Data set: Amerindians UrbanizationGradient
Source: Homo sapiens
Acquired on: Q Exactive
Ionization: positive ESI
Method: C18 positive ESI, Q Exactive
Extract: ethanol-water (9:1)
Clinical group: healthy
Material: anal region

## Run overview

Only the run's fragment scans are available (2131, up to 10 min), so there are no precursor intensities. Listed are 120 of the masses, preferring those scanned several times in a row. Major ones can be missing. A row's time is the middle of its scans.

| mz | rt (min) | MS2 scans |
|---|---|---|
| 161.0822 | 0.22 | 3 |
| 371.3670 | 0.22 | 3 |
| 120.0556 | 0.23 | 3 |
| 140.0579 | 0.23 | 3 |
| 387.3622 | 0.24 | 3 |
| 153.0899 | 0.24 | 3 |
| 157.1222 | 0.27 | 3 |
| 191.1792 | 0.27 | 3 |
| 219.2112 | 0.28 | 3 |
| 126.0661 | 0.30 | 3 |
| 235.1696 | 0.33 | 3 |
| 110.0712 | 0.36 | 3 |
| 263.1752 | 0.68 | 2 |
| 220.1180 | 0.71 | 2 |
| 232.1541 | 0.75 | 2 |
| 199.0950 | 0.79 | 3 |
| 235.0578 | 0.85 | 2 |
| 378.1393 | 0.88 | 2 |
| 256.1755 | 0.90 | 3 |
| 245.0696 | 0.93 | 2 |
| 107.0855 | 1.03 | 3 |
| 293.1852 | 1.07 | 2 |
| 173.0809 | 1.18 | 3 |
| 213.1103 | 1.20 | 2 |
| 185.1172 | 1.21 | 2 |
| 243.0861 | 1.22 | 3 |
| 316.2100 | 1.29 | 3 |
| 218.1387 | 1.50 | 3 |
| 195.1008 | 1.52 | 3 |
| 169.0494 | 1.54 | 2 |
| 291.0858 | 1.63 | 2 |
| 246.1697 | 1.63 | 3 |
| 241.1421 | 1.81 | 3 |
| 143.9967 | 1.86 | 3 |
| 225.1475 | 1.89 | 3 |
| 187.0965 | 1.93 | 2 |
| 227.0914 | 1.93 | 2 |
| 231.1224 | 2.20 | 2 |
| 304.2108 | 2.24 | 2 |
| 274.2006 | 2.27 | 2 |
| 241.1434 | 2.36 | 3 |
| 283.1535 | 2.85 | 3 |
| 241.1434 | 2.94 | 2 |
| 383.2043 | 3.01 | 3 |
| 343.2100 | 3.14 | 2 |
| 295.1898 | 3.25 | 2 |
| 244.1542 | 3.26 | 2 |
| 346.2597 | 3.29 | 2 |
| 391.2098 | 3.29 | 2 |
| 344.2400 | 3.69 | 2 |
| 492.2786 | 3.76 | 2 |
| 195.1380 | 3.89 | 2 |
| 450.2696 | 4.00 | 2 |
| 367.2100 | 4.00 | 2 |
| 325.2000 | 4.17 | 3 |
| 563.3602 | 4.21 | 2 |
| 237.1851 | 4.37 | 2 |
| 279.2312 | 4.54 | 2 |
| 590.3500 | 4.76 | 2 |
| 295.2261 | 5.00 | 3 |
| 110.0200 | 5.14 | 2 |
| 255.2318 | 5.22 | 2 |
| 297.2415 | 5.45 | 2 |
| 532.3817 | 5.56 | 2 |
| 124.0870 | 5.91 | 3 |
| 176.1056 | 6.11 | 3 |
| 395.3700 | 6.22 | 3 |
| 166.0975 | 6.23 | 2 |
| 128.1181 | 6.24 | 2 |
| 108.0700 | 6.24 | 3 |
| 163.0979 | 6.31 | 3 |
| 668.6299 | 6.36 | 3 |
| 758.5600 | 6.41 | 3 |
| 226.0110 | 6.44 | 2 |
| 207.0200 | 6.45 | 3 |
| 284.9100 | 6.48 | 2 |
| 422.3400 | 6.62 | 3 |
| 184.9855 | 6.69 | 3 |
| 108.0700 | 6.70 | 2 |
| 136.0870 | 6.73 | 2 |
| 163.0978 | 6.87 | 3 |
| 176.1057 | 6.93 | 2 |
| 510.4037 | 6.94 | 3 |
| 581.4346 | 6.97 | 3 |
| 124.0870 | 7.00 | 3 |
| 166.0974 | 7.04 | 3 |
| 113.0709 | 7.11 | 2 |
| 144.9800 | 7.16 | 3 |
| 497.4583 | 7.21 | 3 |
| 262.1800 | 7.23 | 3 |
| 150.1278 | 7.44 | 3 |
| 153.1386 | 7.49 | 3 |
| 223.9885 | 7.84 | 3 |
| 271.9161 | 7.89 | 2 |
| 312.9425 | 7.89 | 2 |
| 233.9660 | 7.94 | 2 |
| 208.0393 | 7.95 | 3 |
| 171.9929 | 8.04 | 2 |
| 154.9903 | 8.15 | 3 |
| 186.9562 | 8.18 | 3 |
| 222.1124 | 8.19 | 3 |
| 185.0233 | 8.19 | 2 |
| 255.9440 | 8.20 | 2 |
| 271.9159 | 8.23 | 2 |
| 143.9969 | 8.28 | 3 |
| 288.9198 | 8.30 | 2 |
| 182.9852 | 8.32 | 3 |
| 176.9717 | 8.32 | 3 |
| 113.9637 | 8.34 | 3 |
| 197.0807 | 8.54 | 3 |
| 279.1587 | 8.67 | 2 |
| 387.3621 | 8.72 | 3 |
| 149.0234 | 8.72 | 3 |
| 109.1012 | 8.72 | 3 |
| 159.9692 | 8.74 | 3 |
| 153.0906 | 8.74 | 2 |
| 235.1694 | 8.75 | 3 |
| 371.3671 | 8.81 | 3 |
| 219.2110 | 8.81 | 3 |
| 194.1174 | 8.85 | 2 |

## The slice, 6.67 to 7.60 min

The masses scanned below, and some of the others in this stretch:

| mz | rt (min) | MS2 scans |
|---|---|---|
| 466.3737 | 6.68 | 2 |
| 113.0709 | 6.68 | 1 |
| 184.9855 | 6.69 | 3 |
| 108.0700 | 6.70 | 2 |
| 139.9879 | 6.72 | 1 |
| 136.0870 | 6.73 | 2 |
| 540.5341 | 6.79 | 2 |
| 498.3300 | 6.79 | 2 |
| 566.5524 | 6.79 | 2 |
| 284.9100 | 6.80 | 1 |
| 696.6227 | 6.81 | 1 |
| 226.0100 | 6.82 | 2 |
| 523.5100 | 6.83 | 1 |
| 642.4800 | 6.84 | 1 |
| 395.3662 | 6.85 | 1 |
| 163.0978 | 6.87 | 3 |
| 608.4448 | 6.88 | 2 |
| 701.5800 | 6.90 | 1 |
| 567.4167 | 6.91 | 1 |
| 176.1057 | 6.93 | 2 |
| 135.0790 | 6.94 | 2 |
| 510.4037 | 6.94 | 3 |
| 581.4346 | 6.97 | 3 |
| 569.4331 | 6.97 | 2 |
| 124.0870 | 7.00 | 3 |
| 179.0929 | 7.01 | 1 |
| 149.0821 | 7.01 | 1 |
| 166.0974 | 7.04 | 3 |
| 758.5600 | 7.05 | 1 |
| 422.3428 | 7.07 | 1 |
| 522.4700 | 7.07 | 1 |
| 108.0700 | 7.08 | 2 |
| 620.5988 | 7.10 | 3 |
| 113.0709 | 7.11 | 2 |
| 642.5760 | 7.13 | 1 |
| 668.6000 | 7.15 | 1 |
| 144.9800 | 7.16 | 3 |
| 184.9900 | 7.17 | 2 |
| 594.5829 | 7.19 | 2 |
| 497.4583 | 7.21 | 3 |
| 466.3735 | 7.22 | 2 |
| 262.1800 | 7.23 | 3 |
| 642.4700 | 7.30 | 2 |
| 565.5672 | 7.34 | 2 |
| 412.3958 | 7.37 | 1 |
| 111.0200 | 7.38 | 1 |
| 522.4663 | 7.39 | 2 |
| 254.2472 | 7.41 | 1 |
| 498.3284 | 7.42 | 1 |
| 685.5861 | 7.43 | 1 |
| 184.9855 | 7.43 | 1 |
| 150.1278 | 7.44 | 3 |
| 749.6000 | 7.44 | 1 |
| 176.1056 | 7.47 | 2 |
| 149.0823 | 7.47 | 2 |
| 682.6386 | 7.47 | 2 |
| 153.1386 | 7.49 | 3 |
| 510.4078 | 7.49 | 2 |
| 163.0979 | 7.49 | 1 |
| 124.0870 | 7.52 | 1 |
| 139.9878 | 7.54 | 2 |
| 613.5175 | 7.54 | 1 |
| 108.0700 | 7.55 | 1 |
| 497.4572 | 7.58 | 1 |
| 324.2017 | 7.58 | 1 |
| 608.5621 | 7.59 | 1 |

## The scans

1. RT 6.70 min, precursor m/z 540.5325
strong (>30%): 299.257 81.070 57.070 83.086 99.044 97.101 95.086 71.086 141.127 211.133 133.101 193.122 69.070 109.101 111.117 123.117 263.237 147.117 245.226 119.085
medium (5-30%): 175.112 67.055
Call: C34H70NO3+; most likely C34H66O3 as [M+NH4]+. No structure assigned.
Annotated peaks: m/z 299.257 C18H35O3+; m/z 263.237 C18H31O+; m/z 245.226 C18H29+; m/z 147.117 C11H15+; m/z 141.127 C9H17O+; m/z 123.117 C9H15+; m/z 119.085 C9H11+; m/z 111.117 C8H15+; m/z 109.101 C8H13+; m/z 99.044 C5H7O2+; m/z 97.101 C7H13+; m/z 95.086 C7H11+; m/z 83.086 C6H11+; m/z 81.070 C6H9+; m/z 71.086 C5H11+; m/z 69.070 C5H9+; m/z 67.055 C5H7+; m/z 57.070 C4H9+

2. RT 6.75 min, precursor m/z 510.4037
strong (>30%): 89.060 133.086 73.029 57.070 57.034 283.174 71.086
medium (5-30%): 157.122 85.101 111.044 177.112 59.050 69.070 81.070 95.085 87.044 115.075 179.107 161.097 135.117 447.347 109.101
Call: By mass alone: 157.122 C9H17O2+, 135.117 C10H15+, 115.075 C6H11O2+, 111.044 C6H7O2+, 109.101 C8H13+, 95.085 C7H11+, 89.060 C4H9O2+, 87.044 C4H7O2+, 85.101 C6H13+, 81.070 C6H9+, 73.029 C3H5O2+, 71.086 C5H11+, 69.070 C5H9+, 59.050 C3H7O+, 57.070 C4H9+, 57.034 C3H5O+. Often a marker: 89.060 (polyethylene glycol unit); isomers are possible. No confident formula. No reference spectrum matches.

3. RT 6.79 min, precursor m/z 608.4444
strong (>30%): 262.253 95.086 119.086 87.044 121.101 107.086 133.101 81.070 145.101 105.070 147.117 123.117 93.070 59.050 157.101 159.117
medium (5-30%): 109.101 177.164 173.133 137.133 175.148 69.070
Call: By mass alone: 173.133 C13H17+, 159.117 C12H15+, 157.101 C12H13+, 147.117 C11H15+, 145.101 C11H13+, 137.133 C10H17+, 123.117 C9H15+, 119.086 C9H11+, 109.101 C8H13+, 107.086 C8H11+, 105.070 C8H9+, 95.086 C7H11+, 93.070 C7H9+, 87.044 C4H7O2+, 81.070 C6H9+, 69.070 C5H9+, 59.050 C3H7O+. Tentative formulas, best first: C42H58NO2+ 0.16. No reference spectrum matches.

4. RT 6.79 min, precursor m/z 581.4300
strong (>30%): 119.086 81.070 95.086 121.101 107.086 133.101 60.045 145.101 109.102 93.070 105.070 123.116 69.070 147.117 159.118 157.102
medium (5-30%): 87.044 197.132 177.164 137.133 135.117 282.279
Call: By mass alone: 159.118 C12H15+, 157.102 C12H13+, 147.117 C11H15+, 145.101 C11H13+, 137.133 C10H17+, 135.117 C10H15+, 123.116 C9H15+, 119.086 C9H11+, 109.102 C8H13+, 107.086 C8H11+, 105.070 C8H9+, 95.086 C7H11+, 93.070 C7H9+, 87.044 C4H7O2+, 81.070 C6H9+, 69.070 C5H9+, 60.045 C2H6NO+. Tentative formulas, best first: C36H57N2O4+ 0.31. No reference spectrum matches.

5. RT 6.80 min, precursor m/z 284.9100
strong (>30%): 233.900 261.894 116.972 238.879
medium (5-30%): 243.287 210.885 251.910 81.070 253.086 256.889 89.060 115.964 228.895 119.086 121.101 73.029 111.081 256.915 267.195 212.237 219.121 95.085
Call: Reads as inorganic or metal-containing ion.

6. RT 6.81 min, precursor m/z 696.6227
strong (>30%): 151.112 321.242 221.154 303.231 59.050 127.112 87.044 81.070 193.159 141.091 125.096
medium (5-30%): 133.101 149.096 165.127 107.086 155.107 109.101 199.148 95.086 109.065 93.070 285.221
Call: Tentatively the lipid Cer 44:3;O2 (C44H83NO3, [M+Na]+). This ion alone may not settle the call.
Annotated peaks: m/z 285.221 C20H29O+; m/z 221.154 C14H21O2+; m/z 199.148 C15H19+; m/z 193.159 C13H21O+; m/z 165.127 C11H17O+; m/z 155.107 C9H15O2+; m/z 151.112 C10H15O+; m/z 149.096 C10H13O+; m/z 141.091 C8H13O2+; m/z 127.112 C8H15O+; m/z 109.101 C8H13+; m/z 109.065 C7H9O+; m/z 107.086 C8H11+; m/z 95.086 C7H11+; m/z 93.070 C7H9+; m/z 87.044 C4H7O2+; m/z 81.070 C6H9+; m/z 59.050 C3H7O+

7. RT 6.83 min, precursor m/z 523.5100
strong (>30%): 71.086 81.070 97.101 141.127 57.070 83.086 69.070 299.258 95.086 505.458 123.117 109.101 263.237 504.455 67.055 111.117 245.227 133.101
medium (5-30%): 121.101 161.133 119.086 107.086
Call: By mass alone: 161.133 C12H17+, 141.127 C9H17O+, 123.117 C9H15+, 119.086 C9H11+, 111.117 C8H15+, 109.101 C8H13+, 107.086 C8H11+, 97.101 C7H13+, 95.086 C7H11+, 83.086 C6H11+, 81.070 C6H9+, 71.086 C5H11+, 69.070 C5H9+, 67.055 C5H7+, 57.070 C4H9+. No confident formula. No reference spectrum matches.

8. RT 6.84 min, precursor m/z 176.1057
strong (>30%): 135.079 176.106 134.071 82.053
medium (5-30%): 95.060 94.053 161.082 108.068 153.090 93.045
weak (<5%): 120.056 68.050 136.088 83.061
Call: By mass alone: 134.071 C7H8N3+. No confident formula. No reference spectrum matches.

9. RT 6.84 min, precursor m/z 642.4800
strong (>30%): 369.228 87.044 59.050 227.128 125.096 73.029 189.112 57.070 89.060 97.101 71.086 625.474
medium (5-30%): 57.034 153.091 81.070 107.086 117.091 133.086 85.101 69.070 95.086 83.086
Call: Ion formula probably C32H68NO11+. A better scan would help confirm this.
Annotated peaks: m/z 227.128 C12H19O4+; m/z 189.112 C9H17O4+; m/z 153.091 C9H13O2+; m/z 117.091 C6H13O2+; m/z 107.086 C8H11+; m/z 97.101 C7H13+; m/z 95.086 C7H11+; m/z 89.060 C4H9O2+; m/z 87.044 C4H7O2+; m/z 85.101 C6H13+; m/z 83.086 C6H11+; m/z 81.070 C6H9+; m/z 73.029 C3H5O2+; m/z 71.086 C5H11+; m/z 69.070 C5H9+; m/z 59.050 C3H7O+; m/z 57.070 C4H9+; m/z 57.034 C3H5O+

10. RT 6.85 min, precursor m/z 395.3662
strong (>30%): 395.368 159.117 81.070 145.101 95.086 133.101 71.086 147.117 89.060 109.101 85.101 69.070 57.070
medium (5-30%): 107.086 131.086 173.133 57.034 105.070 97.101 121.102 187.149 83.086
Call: C29H47+; most likely C29H50O2 as [M+H-2H2O]+. No structure assigned.
Annotated peaks: m/z 395.368 C29H47+ (precursor); m/z 187.149 C14H19+; m/z 173.133 C13H17+; m/z 159.117 C12H15+; m/z 147.117 C11H15+; m/z 145.101 C11H13+; m/z 131.086 C10H11+; m/z 109.101 C8H13+; m/z 107.086 C8H11+; m/z 105.070 C8H9+; m/z 97.101 C7H13+; m/z 95.086 C7H11+; m/z 85.101 C6H13+; m/z 83.086 C6H11+; m/z 81.070 C6H9+; m/z 71.086 C5H11+; m/z 69.070 C5H9+; m/z 57.070 C4H9+

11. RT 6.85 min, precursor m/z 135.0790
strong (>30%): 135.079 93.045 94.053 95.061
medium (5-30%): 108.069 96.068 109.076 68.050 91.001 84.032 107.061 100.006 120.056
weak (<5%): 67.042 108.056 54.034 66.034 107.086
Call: Losses from the precursor: HCN to 108.069. By mass alone: 120.056 C6H6N3+, 108.056 C5H6N3+, 107.061 C6H7N2+, 95.061 C5H7N2+, 93.045 C5H5N2+, 68.050 C4H6N+. No confident formula. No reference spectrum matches.

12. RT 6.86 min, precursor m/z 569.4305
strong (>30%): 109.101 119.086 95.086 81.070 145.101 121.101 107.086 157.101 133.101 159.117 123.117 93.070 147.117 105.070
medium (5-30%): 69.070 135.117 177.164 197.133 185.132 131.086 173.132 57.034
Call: By mass alone: 173.132 C13H17+, 159.117 C12H15+, 157.101 C12H13+, 147.117 C11H15+, 145.101 C11H13+, 135.117 C10H15+, 131.086 C10H11+, 123.117 C9H15+, 119.086 C9H11+, 109.101 C8H13+, 107.086 C8H11+, 105.070 C8H9+, 95.086 C7H11+, 93.070 C7H9+, 81.070 C6H9+, 69.070 C5H9+, 57.034 C3H5O+. Tentative formulas, best first: C35H57N2O4+ 0.45. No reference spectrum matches.

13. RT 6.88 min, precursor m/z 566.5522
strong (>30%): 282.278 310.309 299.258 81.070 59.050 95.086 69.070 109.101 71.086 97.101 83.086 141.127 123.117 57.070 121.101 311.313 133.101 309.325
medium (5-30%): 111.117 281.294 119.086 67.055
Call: Tentatively the lipid Cer 36:1;O2 (C36H71NO3, [M+H]+). A better scan would help confirm this.
Annotated peaks: m/z 299.258 C18H35O3+; m/z 282.278 C18H36NO+; m/z 141.127 C9H17O+; m/z 123.117 C9H15+; m/z 119.086 C9H11+; m/z 111.117 C8H15+; m/z 109.101 C8H13+; m/z 97.101 C7H13+; m/z 95.086 C7H11+; m/z 83.086 C6H11+; m/z 81.070 C6H9+; m/z 71.086 C5H11+; m/z 69.070 C5H9+; m/z 67.055 C5H7+; m/z 59.050 C3H7O+; m/z 57.070 C4H9+

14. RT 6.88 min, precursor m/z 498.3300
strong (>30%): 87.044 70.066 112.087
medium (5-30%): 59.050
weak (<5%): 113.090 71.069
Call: Ion formula probably C23H48NO10+. A better scan would help confirm this.
Annotated peaks: m/z 87.044 C4H7O2+; m/z 59.050 C3H7O+

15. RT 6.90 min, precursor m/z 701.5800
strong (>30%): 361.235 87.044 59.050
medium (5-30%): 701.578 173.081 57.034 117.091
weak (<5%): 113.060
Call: By mass alone: 87.044 C4H7O2+, 59.050 C3H7O+, 57.034 C3H5O+. No confident formula. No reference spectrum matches.

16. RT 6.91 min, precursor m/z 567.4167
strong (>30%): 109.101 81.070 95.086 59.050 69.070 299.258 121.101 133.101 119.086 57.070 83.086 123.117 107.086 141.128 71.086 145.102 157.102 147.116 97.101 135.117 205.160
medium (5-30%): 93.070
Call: Ion formula probably C40H55O2+. The call may need more than this one scan.
Annotated peaks: m/z 157.102 C12H13+; m/z 147.116 C11H15+; m/z 145.102 C11H13+; m/z 141.128 C9H17O+; m/z 135.117 C10H15+; m/z 123.117 C9H15+; m/z 119.086 C9H11+; m/z 109.101 C8H13+; m/z 107.086 C8H11+; m/z 97.101 C7H13+; m/z 95.086 C7H11+; m/z 93.070 C7H9+; m/z 83.086 C6H11+; m/z 81.070 C6H9+; m/z 71.086 C5H11+; m/z 69.070 C5H9+; m/z 59.050 C3H7O+; m/z 57.070 C4H9+

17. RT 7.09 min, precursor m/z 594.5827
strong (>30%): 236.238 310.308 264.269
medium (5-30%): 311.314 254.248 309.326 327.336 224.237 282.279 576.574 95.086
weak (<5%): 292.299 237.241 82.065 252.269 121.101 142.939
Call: Cer 38:1;O2, C38H75NO3, [M+H]+; ceramide by its class-specific fragments.
Annotated peaks: m/z 576.574 C38H74NO2+; m/z 292.299 C20H38N+; m/z 282.279 C18H36NO+; m/z 264.269 C18H34N+; m/z 254.248 C16H32NO+; m/z 236.238 C16H30N+; m/z 224.237 C15H30N+; m/z 95.086 C7H11+; m/z 82.065 C5H8N+

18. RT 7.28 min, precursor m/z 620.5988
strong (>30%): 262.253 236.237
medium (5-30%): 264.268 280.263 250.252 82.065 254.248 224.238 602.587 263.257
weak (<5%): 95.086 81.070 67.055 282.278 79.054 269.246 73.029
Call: C40H78NO3+; most likely C40H77NO3 as [M+H]+. No structure assigned.
Annotated peaks: m/z 602.587 C40H76NO2+; m/z 280.263 C18H34NO+; m/z 264.268 C18H34N+; m/z 262.253 C18H32N+; m/z 254.248 C16H32NO+; m/z 250.252 C17H32N+; m/z 236.237 C16H30N+; m/z 224.238 C15H30N+; m/z 95.086 C7H11+; m/z 82.065 C5H8N+

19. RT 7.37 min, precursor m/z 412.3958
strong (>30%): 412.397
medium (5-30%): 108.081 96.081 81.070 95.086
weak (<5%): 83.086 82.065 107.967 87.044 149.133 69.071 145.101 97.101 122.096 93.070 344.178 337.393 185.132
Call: Ion formula probably C29H50N+. A better scan would help confirm this.
Annotated peaks: m/z 412.397 C29H50N+ (precursor); m/z 185.132 C14H17+; m/z 149.133 C11H17+; m/z 145.101 C11H13+; m/z 122.096 C8H12N+; m/z 108.081 C7H10N+; m/z 97.101 C7H13+; m/z 96.081 C6H10N+; m/z 95.086 C7H11+; m/z 93.070 C7H9+; m/z 83.086 C6H11+; m/z 82.065 C5H8N+; m/z 81.070 C6H9+; m/z 69.071 C5H9+

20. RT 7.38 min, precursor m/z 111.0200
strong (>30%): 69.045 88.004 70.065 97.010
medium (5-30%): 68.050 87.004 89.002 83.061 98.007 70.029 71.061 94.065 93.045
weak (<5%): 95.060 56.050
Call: No confident formula. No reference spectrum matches.

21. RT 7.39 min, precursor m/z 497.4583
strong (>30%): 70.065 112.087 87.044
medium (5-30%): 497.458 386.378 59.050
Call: By mass alone: 112.087 C5H10N3+, 87.044 C4H7O2+, 70.065 C4H8N+, 59.050 C3H7O+. Often a marker: 70.065 (proline immonium); isomers are possible. No confident formula. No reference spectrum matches.

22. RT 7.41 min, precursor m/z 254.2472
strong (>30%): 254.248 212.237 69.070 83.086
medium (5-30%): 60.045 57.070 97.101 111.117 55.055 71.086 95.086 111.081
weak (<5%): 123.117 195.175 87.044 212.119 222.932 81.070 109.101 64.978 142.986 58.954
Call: C16H32NO+; most likely C16H31NO as [M+H]+. No structure assigned.
Annotated peaks: m/z 254.248 C16H32NO+ (precursor); m/z 212.237 C14H30N+; m/z 195.175 C13H23O+; m/z 123.117 C9H15+; m/z 111.117 C8H15+; m/z 111.081 C7H11O+; m/z 109.101 C8H13+; m/z 97.101 C7H13+; m/z 95.086 C7H11+; m/z 83.086 C6H11+; m/z 81.070 C6H9+; m/z 71.086 C5H11+; m/z 69.070 C5H9+; m/z 60.045 C2H6NO+; m/z 57.070 C4H9+; m/z 55.055 C4H7+

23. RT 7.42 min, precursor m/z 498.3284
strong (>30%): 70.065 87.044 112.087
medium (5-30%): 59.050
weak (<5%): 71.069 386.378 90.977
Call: Ion formula probably C23H48NO10+. A better scan would help confirm this.
Annotated peaks: m/z 87.044 C4H7O2+; m/z 59.050 C3H7O+

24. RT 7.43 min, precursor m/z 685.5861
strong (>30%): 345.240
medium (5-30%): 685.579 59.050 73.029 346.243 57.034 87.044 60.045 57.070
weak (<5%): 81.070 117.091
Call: By mass alone: 87.044 C4H7O2+, 73.029 C3H5O2+, 60.045 C2H6NO+, 59.050 C3H7O+, 57.070 C4H9+, 57.034 C3H5O+. No confident formula. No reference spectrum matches.

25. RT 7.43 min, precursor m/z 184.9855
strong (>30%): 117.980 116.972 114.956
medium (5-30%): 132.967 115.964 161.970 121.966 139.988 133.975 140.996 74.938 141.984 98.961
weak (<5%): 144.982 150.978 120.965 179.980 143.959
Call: Reads as inorganic or metal-containing ion.

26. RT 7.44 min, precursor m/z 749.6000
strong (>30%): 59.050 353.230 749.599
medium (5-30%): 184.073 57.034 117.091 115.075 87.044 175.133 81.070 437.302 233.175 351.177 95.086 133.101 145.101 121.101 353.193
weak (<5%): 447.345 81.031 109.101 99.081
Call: By mass alone: 145.101 C11H13+, 117.091 C6H13O2+, 95.086 C7H11+, 87.044 C4H7O2+, 81.070 C6H9+, 59.050 C3H7O+, 57.034 C3H5O+. No confident formula. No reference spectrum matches.

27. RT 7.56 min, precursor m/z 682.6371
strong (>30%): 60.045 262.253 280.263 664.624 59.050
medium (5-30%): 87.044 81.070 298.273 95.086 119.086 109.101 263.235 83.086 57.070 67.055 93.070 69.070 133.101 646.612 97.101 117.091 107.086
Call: Ion formula probably C42H84NO5+. A better scan would help confirm this.
Annotated peaks: m/z 664.624 C42H82NO4+; m/z 646.612 C42H80NO3+; m/z 298.273 C18H36NO2+; m/z 280.263 C18H34NO+; m/z 262.253 C18H32N+; m/z 119.086 C9H11+; m/z 117.091 C6H13O2+; m/z 109.101 C8H13+; m/z 107.086 C8H11+; m/z 97.101 C7H13+; m/z 95.086 C7H11+; m/z 93.070 C7H9+; m/z 87.044 C4H7O2+; m/z 83.086 C6H11+; m/z 81.070 C6H9+; m/z 69.070 C5H9+; m/z 67.055 C5H7+; m/z 60.045 C2H6NO+; m/z 59.050 C3H7O+; m/z 57.070 C4H9+

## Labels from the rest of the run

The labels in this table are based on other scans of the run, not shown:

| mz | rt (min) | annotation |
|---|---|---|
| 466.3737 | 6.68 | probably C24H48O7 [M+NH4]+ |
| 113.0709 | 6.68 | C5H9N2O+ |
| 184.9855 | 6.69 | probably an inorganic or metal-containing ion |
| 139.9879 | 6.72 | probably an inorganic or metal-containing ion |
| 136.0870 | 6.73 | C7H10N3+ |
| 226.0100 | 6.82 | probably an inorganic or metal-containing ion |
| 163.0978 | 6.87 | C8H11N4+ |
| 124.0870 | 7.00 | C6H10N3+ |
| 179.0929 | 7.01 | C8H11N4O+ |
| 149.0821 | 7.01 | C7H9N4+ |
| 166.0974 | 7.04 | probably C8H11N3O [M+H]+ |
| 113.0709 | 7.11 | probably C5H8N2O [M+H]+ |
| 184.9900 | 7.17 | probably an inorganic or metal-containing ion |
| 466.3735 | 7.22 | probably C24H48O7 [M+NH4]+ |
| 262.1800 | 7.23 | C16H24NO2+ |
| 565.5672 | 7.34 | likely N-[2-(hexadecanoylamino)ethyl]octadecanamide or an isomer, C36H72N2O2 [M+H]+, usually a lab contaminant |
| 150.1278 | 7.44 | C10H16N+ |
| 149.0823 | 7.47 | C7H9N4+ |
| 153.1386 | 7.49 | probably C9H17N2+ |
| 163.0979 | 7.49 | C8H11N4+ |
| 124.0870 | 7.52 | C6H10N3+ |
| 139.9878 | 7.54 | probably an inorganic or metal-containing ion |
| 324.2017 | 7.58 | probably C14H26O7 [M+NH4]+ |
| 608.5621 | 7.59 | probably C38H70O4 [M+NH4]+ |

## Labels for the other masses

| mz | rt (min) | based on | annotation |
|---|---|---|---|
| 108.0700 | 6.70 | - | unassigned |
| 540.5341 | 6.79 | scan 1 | probably C34H66O3 [M+NH4]+ |
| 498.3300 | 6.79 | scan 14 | tentatively C23H48NO10+ |
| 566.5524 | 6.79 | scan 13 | tentatively Cer 36:1;O2, C36H71NO3 [M+H]+ |
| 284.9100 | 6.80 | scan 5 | probably an inorganic or metal-containing ion |
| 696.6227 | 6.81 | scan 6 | tentatively Cer 44:3;O2, C44H83NO3 [M+Na]+ |
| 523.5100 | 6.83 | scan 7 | unassigned |
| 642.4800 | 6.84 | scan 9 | tentatively C32H68NO11+ |
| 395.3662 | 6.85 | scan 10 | probably C29H50O2 [M+H-2H2O]+ |
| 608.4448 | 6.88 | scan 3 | unassigned |
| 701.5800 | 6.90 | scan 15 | unassigned |
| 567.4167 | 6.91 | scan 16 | tentatively C40H55O2+ |
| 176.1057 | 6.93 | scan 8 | unassigned |
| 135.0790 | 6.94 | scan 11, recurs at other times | unassigned (perhaps background, or a peak's tail) |
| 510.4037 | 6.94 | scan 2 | unassigned |
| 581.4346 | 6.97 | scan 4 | unassigned |
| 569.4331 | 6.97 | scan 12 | unassigned |
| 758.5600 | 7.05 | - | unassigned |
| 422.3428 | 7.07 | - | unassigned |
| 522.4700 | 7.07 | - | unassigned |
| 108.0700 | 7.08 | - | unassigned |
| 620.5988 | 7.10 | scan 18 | probably C40H77NO3 [M+H]+ |
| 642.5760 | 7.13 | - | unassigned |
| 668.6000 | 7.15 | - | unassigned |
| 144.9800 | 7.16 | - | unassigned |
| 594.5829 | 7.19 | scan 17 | Cer 38:1;O2, C38H75NO3 [M+H]+ |
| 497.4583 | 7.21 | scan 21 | unassigned |
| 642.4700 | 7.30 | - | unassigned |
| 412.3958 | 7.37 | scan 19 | tentatively C29H50N+ |
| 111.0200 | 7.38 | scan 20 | unassigned |
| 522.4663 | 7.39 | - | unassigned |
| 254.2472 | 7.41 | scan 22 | probably C16H31NO [M+H]+ |
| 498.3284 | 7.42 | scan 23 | tentatively C23H48NO10+ |
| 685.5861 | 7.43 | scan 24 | unassigned |
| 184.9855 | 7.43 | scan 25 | probably an inorganic or metal-containing ion |
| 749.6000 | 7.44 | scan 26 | unassigned |
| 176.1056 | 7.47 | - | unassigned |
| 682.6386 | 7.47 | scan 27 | tentatively C42H84NO5+ |
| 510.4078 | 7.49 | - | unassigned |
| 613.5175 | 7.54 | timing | probably [M+Na]+ of the molecule that gives 608.5621 (C38H70O4) |
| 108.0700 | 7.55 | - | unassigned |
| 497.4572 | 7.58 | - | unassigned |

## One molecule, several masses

- At 7.59 min, 2 masses probably come from one molecule, C38H70O4: 608.5621 [M+NH4]+ and 613.5175 [M+Na]+.